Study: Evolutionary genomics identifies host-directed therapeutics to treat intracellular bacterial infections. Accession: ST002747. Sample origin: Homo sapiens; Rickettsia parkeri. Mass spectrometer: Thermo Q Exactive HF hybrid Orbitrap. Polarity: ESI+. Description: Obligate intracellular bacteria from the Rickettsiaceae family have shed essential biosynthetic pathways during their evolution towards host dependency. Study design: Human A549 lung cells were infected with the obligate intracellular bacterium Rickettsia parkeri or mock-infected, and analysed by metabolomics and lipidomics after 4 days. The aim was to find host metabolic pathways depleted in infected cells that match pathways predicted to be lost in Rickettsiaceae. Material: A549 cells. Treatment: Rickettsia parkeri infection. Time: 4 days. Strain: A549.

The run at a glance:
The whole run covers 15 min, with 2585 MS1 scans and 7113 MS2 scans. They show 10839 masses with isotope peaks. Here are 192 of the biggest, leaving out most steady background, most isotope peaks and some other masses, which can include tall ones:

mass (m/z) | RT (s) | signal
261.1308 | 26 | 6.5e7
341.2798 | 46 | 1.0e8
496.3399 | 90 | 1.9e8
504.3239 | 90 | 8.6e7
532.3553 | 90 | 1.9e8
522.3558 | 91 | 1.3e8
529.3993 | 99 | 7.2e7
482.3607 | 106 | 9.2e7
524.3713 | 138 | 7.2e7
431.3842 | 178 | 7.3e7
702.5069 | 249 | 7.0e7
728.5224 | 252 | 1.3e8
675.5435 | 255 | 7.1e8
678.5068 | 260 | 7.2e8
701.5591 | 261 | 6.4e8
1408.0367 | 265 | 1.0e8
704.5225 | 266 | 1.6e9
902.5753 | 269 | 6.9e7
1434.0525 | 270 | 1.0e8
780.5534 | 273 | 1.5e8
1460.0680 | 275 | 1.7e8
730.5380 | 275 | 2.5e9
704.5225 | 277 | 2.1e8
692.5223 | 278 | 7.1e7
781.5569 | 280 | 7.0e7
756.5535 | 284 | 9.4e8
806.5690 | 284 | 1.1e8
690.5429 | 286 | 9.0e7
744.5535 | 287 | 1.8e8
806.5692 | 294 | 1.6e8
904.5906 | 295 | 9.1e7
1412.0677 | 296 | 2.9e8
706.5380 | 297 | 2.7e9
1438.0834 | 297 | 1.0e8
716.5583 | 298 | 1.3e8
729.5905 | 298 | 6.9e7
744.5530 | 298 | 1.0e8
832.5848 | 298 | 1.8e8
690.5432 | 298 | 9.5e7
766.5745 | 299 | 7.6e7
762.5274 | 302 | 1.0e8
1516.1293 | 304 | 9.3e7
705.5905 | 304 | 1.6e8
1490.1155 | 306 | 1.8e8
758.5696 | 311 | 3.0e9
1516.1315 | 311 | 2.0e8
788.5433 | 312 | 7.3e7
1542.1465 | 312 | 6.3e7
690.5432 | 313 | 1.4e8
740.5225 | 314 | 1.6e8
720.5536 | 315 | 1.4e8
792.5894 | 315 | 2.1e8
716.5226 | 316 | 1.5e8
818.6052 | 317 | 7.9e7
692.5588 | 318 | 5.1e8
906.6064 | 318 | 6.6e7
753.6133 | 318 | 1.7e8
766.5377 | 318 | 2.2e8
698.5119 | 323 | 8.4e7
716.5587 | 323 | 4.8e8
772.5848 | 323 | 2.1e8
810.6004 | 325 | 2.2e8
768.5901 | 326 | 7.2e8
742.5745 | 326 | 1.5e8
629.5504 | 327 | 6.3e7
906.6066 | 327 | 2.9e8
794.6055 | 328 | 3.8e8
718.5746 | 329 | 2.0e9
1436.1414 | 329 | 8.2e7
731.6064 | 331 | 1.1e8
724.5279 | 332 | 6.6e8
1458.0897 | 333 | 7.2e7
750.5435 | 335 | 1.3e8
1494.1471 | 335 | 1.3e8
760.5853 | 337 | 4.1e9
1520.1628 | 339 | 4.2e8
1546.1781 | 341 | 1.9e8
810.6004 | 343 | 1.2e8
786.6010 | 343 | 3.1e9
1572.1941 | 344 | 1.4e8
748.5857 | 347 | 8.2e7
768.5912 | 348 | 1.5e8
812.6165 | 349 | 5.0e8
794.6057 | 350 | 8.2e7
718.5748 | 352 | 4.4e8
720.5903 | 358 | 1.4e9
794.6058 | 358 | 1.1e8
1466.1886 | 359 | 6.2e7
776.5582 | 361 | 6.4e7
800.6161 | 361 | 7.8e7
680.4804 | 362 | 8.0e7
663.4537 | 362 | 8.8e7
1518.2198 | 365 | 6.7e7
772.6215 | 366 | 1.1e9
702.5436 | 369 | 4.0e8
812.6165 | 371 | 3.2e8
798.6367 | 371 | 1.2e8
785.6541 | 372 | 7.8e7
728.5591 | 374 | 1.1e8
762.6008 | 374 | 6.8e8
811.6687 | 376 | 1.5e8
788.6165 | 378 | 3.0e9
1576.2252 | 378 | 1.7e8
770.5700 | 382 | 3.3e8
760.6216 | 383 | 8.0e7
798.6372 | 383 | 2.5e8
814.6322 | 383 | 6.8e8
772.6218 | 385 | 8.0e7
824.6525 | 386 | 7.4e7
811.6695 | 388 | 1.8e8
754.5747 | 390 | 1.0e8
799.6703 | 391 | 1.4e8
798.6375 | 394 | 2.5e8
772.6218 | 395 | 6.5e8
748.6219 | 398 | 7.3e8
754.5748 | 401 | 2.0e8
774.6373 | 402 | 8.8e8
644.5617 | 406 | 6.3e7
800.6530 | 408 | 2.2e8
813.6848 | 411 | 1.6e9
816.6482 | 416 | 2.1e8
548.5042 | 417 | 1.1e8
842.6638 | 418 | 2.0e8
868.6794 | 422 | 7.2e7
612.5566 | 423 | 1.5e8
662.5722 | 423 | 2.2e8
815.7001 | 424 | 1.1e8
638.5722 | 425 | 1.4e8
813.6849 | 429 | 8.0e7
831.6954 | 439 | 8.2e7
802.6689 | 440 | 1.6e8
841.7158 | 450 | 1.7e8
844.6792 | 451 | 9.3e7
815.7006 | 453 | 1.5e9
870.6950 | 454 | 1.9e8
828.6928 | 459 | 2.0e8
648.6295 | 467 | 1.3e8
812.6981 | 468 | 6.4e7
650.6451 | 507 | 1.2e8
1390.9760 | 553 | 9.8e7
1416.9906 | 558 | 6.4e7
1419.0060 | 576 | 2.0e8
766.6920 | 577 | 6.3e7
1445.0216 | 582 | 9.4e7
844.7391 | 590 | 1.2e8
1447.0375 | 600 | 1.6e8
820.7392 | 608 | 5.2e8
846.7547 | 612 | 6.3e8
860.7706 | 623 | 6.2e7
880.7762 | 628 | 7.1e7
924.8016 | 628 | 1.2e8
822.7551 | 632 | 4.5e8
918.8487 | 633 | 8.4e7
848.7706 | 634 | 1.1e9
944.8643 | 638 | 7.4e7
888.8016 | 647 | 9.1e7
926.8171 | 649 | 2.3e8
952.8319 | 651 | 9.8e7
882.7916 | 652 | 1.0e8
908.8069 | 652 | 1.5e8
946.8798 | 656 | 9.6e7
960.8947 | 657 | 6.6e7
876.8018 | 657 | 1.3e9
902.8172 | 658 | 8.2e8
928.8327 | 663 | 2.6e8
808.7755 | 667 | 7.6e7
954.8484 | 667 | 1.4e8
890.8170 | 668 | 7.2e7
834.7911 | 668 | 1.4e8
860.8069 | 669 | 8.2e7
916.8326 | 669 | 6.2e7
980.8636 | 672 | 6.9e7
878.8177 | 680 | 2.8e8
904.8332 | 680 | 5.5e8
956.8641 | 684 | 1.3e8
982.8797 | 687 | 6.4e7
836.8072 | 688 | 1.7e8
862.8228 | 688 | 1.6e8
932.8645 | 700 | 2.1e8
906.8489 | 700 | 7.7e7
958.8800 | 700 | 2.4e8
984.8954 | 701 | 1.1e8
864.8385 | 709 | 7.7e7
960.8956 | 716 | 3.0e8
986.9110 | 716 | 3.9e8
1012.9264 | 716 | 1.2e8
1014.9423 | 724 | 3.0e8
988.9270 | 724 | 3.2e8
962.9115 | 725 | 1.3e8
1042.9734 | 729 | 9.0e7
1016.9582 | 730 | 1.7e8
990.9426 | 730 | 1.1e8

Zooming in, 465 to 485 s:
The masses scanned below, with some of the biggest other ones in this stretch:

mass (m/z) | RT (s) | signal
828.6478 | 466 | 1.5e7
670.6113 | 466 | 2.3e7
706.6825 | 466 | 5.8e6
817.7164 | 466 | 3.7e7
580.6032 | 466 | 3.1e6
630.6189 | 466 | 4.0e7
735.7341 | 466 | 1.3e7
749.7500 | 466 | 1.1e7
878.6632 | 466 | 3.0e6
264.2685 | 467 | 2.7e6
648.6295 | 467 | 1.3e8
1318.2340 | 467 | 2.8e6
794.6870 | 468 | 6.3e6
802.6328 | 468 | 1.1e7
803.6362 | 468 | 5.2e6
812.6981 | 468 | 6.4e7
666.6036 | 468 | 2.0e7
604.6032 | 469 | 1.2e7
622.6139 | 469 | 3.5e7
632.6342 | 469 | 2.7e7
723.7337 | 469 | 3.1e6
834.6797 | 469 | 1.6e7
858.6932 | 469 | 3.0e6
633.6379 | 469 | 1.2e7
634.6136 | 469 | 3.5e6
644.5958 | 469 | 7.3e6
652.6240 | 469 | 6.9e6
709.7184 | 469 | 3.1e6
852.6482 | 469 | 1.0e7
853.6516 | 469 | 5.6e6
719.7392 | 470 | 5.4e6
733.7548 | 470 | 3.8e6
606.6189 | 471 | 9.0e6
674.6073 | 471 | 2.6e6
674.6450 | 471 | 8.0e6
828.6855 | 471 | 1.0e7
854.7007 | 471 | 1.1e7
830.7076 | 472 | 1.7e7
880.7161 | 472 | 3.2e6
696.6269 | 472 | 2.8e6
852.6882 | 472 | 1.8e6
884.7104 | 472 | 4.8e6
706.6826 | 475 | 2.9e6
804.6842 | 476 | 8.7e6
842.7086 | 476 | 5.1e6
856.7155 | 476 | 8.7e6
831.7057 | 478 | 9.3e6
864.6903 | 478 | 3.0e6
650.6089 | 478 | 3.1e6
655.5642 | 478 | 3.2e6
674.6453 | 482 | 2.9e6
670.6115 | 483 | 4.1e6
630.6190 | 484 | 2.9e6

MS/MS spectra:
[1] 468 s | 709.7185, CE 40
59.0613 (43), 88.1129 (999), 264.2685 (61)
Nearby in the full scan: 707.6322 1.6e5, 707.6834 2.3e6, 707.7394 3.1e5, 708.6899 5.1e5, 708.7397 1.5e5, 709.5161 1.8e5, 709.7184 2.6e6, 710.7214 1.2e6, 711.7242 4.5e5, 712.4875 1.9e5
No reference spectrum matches. Ranked ion formulas (unconfirmed): C45H93N2O3+ 0.67. Top candidate: [M+H]+ of C45H92N2O3. Assuming C45H93N2O3+: fragment formulas: 88.1129 C5H14N+, 59.0613 C2H7N2+.

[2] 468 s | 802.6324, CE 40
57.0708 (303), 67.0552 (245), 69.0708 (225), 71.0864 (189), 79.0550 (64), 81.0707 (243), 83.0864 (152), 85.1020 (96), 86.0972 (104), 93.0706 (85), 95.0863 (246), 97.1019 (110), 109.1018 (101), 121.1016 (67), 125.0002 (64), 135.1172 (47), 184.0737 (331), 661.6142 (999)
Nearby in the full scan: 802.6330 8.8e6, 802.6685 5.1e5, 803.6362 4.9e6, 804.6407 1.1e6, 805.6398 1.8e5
The ion is C45H89NO8P+.
Annotated peaks: 184.0737: C5H15NO4P+; 135.1172: C10H15+; 125.0002: C2H6O4P+; 121.1016: C9H13+; 109.1018: C8H13+; 97.1019: C7H13+; 95.0863: C7H11+; 93.0706: C7H9+; 86.0972: C5H12N+; 85.1020: C6H13+; 83.0864: C6H11+; 81.0707: C6H9+; 79.0550: C6H7+; 71.0864: C5H11+; 69.0708: C5H9+; 67.0552: C5H7+; 57.0708: C4H9+

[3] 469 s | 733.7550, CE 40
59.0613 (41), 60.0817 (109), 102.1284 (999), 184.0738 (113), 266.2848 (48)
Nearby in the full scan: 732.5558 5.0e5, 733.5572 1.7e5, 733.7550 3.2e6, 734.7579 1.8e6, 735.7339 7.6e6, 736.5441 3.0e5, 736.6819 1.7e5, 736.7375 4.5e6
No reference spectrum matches. Ranked ion formulas (unconfirmed): C48H97N2O2+ 0.83. Top candidate: [M+H]+ of C48H96N2O2. Assuming C48H97N2O2+: peaks explained: 102.1284 C6H16N+, 60.0817 C3H10N+, 59.0613 C2H7N2+.

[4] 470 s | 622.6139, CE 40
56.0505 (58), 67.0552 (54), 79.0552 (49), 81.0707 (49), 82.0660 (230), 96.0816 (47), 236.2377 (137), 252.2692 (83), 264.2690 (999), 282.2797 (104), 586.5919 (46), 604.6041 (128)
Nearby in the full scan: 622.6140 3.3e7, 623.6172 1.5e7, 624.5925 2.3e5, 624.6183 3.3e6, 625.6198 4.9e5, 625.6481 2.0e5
The fragments point to ceramide: Cer 18:1;O2/22:0, C40H79NO3, [M+H]+.
Annotated peaks: 252.2692: C17H34N+; 96.0816: C6H10N+; 82.0660: C5H8N+; 81.0707: C6H9+; 79.0552: C6H7+; 67.0552: C5H7+; 56.0505: C3H6N+

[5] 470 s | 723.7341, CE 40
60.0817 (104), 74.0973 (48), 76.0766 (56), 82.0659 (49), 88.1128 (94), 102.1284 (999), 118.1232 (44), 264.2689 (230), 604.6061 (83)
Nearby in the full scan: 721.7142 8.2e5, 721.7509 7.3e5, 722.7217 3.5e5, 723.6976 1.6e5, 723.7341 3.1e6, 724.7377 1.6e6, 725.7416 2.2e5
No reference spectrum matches. Ranked ion formulas (unconfirmed): C46H95N2O3+ 0.76. Top candidate: [M+H]+ of C46H94N2O3. Assuming C46H95N2O3+: assigned ions: 118.1232 C6H16NO+, 102.1284 C6H16N+, 88.1128 C5H14N+, 82.0659 C5H8N+, 76.0766 C3H10NO+, 74.0973 C4H12N+, 60.0817 C3H10N+.

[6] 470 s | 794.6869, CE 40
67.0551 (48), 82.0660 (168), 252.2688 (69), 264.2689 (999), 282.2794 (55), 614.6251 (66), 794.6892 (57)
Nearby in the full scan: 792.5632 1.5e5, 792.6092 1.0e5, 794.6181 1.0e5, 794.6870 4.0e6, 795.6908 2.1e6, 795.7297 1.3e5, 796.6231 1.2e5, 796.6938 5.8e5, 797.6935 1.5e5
The ion is C48H92NO7+.

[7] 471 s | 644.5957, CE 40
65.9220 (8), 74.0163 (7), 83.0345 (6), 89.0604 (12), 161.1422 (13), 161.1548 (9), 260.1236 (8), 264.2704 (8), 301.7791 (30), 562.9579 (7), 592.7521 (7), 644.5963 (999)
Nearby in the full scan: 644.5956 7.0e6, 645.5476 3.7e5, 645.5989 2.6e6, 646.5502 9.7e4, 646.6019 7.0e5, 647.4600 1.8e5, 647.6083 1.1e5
Appears at about the same time as scan 4, and together they fit one molecule, C40H79NO3, as [M+H]+ there and [M+Na]+ here. So this ion is probably C40H79NNaO3+.

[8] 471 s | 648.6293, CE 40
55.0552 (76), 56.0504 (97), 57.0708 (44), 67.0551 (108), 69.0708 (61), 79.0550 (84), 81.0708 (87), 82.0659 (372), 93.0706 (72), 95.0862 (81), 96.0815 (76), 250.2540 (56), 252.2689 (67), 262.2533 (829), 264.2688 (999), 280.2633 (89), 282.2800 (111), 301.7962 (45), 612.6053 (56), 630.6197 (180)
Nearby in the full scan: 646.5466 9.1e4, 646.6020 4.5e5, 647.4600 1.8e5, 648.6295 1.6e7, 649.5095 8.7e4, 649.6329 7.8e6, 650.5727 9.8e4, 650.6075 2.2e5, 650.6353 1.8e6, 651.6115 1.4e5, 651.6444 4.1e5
ceramide; Cer 42:2;O2; C42H81NO3; [M+H]+. Only the total of carbons and double bonds is known.
Annotated peaks: 282.2800: C18H36NO+; 250.2540: C17H32N+; 96.0815: C6H10N+; 95.0862: C7H11+; 93.0706: C7H9+; 82.0659: C5H8N+; 81.0708: C6H9+; 79.0550: C6H7+; 69.0708: C5H9+; 67.0551: C5H7+; 57.0708: C4H9+; 56.0504: C3H6N+; 55.0552: C4H7+

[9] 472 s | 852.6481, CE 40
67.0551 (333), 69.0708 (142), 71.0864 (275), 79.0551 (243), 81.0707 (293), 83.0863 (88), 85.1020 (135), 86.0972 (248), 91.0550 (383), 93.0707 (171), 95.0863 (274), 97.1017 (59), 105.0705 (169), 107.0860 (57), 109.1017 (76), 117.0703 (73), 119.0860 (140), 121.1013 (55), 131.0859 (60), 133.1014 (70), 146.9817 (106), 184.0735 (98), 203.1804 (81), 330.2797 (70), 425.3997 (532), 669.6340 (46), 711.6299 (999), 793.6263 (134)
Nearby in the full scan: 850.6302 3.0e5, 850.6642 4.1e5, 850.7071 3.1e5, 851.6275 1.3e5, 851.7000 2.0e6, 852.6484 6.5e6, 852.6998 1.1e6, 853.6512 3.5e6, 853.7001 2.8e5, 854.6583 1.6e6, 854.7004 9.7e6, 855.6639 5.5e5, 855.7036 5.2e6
The ion is C49H91NO8P+.
Annotated peaks: 669.6340: C42H86O3P+; 203.1804: C15H23+; 184.0735: C5H15NO4P+; 133.1014: C10H13+; 131.0859: C10H11+; 121.1013: C9H13+; 119.0860: C9H11+; 117.0703: C9H9+; 109.1017: C8H13+; 107.0860: C8H11+; 105.0705: C8H9+; 97.1017: C7H13+; 95.0863: C7H11+; 93.0707: C7H9+; 91.0550: C7H7+; 86.0972: C5H12N+; 85.1020: C6H13+; 83.0863: C6H11+; 81.0707: C6H9+; 79.0551: C6H7+; 71.0864: C5H11+; 69.0708: C5H9+; 67.0551: C5H7+

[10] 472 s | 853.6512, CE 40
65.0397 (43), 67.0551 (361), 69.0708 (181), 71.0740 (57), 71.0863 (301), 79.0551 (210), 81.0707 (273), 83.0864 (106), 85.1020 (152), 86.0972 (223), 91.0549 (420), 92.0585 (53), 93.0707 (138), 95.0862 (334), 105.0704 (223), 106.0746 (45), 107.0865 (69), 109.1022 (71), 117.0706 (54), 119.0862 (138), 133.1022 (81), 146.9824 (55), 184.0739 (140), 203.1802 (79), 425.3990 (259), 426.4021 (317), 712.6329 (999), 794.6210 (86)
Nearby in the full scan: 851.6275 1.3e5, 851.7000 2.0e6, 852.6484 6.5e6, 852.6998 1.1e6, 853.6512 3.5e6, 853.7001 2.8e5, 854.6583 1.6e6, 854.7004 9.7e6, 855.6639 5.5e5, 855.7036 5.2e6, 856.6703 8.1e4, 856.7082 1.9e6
The ion is C49H91NO8P+. What was isolated is the M+1 isotope of that ion.

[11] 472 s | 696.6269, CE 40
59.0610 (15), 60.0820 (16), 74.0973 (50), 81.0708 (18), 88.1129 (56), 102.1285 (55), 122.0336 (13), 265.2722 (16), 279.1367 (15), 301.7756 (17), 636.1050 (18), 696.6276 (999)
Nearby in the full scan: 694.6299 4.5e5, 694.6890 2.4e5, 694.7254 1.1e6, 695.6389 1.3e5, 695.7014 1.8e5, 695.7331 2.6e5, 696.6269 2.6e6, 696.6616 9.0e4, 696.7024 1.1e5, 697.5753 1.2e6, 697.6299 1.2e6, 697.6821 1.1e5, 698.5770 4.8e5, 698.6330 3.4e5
Tentatively the lipid Cer 44:3;O2 (C44H83NO3, [M+Na]+). Another ion of the same compound would help confirm this.
Annotated peaks: 696.6276: C44H83NNaO3+ (precursor); 102.1285: C6H16N+; 88.1129: C5H14N+; 81.0708: C6H9+; 74.0973: C4H12N+; 60.0820: C3H10N+

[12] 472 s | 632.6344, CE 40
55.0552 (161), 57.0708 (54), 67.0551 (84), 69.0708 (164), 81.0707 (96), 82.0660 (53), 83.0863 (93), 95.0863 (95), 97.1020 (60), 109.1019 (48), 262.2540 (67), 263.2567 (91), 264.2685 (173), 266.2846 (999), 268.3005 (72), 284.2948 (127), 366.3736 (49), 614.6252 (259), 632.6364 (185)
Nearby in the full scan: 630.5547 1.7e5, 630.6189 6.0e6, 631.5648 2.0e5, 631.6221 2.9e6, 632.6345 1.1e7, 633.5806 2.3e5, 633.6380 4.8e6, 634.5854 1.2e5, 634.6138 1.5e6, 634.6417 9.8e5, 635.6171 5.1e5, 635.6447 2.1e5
The ion is C42H82NO2+.

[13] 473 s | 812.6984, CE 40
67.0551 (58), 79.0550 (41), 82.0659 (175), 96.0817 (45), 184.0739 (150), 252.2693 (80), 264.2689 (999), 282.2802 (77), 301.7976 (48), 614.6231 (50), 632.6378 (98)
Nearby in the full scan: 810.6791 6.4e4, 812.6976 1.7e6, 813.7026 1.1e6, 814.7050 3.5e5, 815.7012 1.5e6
Lipid: HexCer 18:1;O2/24:0 (C48H93NO8, [M+H]+).
Annotated peaks: 632.6378: C42H82NO2+; 282.2802: C18H36NO+; 252.2693: C17H34N+; 96.0817: C6H10N+; 82.0659: C5H8N+; 79.0550: C6H7+; 67.0551: C5H7+

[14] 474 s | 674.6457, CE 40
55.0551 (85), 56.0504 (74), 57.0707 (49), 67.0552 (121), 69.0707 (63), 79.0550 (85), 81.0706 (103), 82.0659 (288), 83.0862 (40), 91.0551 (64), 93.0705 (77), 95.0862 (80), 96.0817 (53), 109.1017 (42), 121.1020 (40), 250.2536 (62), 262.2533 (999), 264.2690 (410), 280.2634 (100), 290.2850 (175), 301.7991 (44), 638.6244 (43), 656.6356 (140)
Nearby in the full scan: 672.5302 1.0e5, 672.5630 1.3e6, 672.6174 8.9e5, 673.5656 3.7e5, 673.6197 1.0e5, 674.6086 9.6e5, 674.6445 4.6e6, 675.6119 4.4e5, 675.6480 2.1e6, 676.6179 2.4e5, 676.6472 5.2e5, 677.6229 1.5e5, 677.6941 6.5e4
Appears at about the same time as scan 11, and together they fit one molecule, C44H83NO3, as [M+Na]+ there and [M+H]+ here. ceramide; Cer 44:3;O2; C44H83NO3; [M+H]+.
Annotated peaks: 250.2536: C17H32N+; 121.1020: C9H13+; 109.1017: C8H13+; 96.0817: C6H10N+; 95.0862: C7H11+; 93.0705: C7H9+; 91.0551: C7H7+; 83.0862: C6H11+; 82.0659: C5H8N+; 81.0706: C6H9+; 79.0550: C6H7+; 69.0707: C5H9+; 67.0552: C5H7+; 57.0707: C4H9+; 56.0504: C3H6N+; 55.0551: C4H7+

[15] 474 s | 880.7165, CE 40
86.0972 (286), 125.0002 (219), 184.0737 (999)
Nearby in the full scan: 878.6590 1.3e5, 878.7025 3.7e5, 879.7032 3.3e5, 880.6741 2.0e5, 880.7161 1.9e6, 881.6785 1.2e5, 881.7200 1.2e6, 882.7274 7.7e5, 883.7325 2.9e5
Lipid: PC O-44:4 (C52H98NO7P, [M+H]+). Sum composition; the individual chains are not resolved.
Annotated peaks: 184.0737: C5H15NO4P+; 125.0002: C2H6O4P+; 86.0972: C5H12N+

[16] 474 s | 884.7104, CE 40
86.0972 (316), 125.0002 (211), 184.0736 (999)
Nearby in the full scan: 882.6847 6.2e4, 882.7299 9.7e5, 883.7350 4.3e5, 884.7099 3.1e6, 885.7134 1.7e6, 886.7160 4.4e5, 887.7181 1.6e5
Best ion formula, uncertain: C51H99NO8P+.
Annotated peaks: 184.0736: C5H15NO4P+; 125.0002: C2H6O4P+; 86.0972: C5H12N+

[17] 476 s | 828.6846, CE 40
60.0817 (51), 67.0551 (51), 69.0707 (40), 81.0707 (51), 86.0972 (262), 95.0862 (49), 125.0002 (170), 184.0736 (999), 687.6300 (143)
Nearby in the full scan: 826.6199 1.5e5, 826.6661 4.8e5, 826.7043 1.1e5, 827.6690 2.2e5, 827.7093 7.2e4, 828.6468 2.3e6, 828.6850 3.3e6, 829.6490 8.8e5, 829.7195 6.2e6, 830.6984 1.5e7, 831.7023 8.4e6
Lipid: PC O-40:2 (C48H94NO7P, [M+H]+).
Annotated peaks: 184.0736: C5H15NO4P+; 125.0002: C2H6O4P+; 95.0862: C7H11+; 86.0972: C5H12N+; 81.0707: C6H9+; 69.0707: C5H9+; 67.0551: C5H7+; 60.0817: C3H10N+

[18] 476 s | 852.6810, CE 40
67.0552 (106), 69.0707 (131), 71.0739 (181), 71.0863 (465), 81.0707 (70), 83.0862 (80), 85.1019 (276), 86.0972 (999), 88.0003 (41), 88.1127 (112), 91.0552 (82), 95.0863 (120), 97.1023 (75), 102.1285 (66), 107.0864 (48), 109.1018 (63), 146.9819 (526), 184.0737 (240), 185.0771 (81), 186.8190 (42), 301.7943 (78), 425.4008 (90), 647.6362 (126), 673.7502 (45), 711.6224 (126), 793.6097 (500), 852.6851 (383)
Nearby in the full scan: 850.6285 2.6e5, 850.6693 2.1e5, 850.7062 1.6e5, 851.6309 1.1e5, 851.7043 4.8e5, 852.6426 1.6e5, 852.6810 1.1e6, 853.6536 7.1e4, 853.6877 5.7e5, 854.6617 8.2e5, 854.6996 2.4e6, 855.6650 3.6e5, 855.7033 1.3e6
Tentatively the lipid PC O-40:1 (C48H96NO7P, [M+Na]+).
Annotated peaks: 852.6851: C48H96NNaO7P+ (precursor); 425.4008: C27H53O3+; 146.9819: C2H5NaO4P+; 109.1018: C8H13+; 107.0864: C8H11+; 102.1285: C6H16N+; 97.1023: C7H13+; 95.0863: C7H11+; 91.0552: C7H7+; 88.1127: C5H14N+; 86.0972: C5H12N+; 85.1019: C6H13+; 83.0862: C6H11+; 81.0707: C6H9+; 71.0863: C5H11+; 69.0707: C5H9+; 67.0552: C5H7+

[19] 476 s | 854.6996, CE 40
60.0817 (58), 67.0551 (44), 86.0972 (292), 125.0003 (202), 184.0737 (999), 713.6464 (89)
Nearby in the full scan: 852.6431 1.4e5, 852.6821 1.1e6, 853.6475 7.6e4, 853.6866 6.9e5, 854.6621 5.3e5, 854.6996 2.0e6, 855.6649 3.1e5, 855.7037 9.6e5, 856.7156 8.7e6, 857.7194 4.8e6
Lipid: PC O-42:3 (C50H96NO7P, [M+H]+).
Annotated peaks: 713.6464: C47H85O4+; 184.0737: C5H15NO4P+; 125.0003: C2H6O4P+; 86.0972: C5H12N+; 67.0551: C5H7+; 60.0817: C3H10N+

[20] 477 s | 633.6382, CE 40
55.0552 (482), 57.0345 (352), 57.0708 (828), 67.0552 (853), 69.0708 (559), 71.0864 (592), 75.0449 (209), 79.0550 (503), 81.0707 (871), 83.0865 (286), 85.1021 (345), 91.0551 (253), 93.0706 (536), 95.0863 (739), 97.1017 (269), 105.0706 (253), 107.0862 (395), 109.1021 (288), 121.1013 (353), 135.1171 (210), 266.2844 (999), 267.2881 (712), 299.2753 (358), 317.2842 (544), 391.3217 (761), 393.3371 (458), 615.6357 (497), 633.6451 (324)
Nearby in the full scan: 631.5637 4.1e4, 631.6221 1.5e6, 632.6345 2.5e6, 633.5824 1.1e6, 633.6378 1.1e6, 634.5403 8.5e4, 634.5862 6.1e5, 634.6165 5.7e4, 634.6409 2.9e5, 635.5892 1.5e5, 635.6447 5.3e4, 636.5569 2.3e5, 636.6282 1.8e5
The ion is C42H82NO2+. What was isolated is the M+1 isotope of that ion. The spectrum may be mixed.

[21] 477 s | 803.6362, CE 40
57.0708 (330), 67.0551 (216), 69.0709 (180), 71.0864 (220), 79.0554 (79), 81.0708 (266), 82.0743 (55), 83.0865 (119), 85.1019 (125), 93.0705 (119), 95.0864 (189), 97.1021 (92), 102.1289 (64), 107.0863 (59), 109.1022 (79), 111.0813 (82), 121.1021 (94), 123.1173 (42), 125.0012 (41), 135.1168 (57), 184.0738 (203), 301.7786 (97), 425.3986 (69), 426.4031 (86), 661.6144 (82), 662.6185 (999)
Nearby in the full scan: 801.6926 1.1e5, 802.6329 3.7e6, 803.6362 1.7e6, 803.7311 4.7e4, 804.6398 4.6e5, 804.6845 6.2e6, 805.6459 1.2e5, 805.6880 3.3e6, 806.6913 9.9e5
The ion is C45H89NO8P+. Likely class: Glycerophospholipids. What was isolated is the M+1 isotope of that ion.

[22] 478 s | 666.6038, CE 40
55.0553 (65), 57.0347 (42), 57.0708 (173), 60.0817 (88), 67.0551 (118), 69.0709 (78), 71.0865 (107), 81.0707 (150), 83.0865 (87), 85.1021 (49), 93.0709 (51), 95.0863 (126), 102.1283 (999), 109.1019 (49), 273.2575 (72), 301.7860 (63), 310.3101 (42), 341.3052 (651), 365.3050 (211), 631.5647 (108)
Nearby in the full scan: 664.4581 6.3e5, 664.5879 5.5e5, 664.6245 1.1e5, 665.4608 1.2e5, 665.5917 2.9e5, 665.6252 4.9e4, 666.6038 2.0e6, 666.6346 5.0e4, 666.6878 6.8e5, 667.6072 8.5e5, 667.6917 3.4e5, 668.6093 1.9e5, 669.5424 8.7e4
The ion is C41H80NO5+.
Annotated peaks: 109.1019: C8H13+; 95.0863: C7H11+; 93.0709: C7H9+; 85.1021: C6H13+; 83.0865: C6H11+; 81.0707: C6H9+; 71.0865: C5H11+; 69.0709: C5H9+; 67.0551: C5H7+; 57.0708: C4H9+; 57.0347: C3H5O+; 55.0553: C4H7+

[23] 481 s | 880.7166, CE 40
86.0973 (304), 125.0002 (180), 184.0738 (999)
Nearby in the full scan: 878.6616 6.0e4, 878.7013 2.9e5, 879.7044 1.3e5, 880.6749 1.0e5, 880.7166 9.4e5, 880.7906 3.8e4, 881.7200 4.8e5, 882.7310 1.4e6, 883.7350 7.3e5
Level 3: PC O-44:4 | C52H98NO7P | [M+H]+.
Annotated peaks: 184.0738: C5H15NO4P+; 125.0002: C2H6O4P+; 86.0973: C5H12N+

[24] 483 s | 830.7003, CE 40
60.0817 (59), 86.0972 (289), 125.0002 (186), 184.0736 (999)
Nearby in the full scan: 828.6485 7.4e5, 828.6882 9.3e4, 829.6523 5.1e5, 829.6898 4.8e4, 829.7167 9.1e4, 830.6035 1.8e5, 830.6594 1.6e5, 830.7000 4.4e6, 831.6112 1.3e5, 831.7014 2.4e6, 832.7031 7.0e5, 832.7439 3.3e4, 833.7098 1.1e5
ether phosphatidylcholine; PC O-40:1; C48H96NO7P; [M+H]+.
Annotated peaks: 184.0736: C5H15NO4P+; 125.0002: C2H6O4P+; 86.0972: C5H12N+; 60.0817: C3H10N+

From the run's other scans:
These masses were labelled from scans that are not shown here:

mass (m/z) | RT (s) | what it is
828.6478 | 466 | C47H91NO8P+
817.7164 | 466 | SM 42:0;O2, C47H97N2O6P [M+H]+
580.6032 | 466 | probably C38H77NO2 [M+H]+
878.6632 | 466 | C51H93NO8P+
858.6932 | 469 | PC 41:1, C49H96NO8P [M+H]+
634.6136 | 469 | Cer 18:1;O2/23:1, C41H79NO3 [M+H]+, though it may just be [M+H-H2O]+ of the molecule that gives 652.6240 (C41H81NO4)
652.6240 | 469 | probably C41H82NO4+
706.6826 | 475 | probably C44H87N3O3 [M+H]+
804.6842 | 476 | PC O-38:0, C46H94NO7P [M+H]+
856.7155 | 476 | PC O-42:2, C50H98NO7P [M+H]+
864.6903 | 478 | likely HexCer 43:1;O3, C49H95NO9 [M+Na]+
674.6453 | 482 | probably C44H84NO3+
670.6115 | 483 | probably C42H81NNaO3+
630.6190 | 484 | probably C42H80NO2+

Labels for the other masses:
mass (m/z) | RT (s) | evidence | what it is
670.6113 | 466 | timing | probably [M+Na]+ of the molecule that gives 648.6295 (Cer 42:2;O2)
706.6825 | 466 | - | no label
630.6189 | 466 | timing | probably [M+H-H2O]+ of the molecule that gives 648.6295 (Cer 42:2;O2)
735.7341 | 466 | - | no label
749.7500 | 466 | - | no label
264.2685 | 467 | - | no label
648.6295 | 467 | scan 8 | Cer 42:2;O2, C42H81NO3 [M+H]+
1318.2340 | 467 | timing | probably [2M+Na]+ of the molecule that gives 648.6295 (Cer 42:2;O2)
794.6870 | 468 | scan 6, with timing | probably [M+H-H2O]+ of the molecule that gives 812.6981 (HexCer 18:1;O2/24:0)
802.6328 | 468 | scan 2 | C45H89NO8P+
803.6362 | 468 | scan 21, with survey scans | probably an isotope peak of 802.6328
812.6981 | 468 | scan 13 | HexCer 18:1;O2/24:0, C48H93NO8 [M+H]+
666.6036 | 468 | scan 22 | C41H80NO5+
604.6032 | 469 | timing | probably [M+H-H2O]+ of the molecule that gives 622.6139 (Cer 18:1;O2/22:0)
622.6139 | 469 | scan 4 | Cer 18:1;O2/22:0, C40H79NO3 [M+H]+
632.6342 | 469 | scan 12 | probably C42H82NO2+
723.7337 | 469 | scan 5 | no label
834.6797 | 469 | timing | probably [M+Na]+ of the molecule that gives 812.6981 (HexCer 18:1;O2/24:0)
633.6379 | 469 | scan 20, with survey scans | probably an isotope peak of 632.6342
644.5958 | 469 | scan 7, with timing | probably [M+Na]+ of the molecule that gives 622.6139 (Cer 18:1;O2/22:0)
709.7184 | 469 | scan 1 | no label
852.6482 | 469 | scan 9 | C49H91NO8P+
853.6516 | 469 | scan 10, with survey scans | probably an isotope peak of 852.6482
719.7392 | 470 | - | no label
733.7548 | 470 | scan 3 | no label
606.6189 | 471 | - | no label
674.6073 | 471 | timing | probably [M+Na]+ of the molecule that gives 652.6240 (C41H81NO4)
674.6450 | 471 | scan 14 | Cer 44:3;O2, C44H83NO3 [M+H]+
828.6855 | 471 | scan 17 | PC O-40:2, C48H94NO7P [M+H]+
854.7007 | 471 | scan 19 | PC O-42:3, C50H96NO7P [M+H]+
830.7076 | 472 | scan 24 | PC O-40:1, C48H96NO7P [M+H]+
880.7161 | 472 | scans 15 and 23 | PC O-44:4, C52H98NO7P [M+H]+
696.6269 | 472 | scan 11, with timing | probably [M+Na]+ of the molecule that gives 674.6450 (Cer 44:3;O2)
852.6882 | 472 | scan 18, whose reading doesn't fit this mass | no label
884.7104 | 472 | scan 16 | tentatively C51H99NO8P+
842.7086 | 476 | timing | probably [M+H]+ of the molecule that gives 864.6903 (likely HexCer 43:1;O3)
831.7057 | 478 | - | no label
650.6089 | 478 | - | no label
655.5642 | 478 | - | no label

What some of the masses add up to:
- At 467 s, 4 masses probably come from one molecule, Cer 42:2;O2 (C42H81NO3): 648.6295 [M+H]+, 670.6113 [M+Na]+, 630.6189 [M+H-H2O]+ and 1318.2340 [2M+Na]+.
- At 468 s, 3 masses probably come from one molecule, HexCer 18:1;O2/24:0 (C48H93NO8): 812.6981 [M+H]+, 834.6797 [M+Na]+ and 794.6870 [M+H-H2O]+.
- At 469 s, 3 masses probably come from one molecule, Cer 18:1;O2/22:0 (C40H79NO3): 622.6139 [M+H]+, 644.5958 [M+Na]+ and 604.6032 [M+H-H2O]+.
- At 469 s, 2 masses probably come from one molecule, C41H81NO4: 652.6240 [M+H]+ and 674.6073 [M+Na]+.
- At 471 s, 2 masses probably come from one molecule, Cer 44:3;O2 (C44H83NO3): 674.6450 [M+H]+ and 696.6269 [M+Na]+.
- At 478 s, 2 masses probably come from one molecule, likely HexCer 43:1;O3 (C49H95NO9): 864.6903 [M+Na]+ and 842.7086 [M+H]+.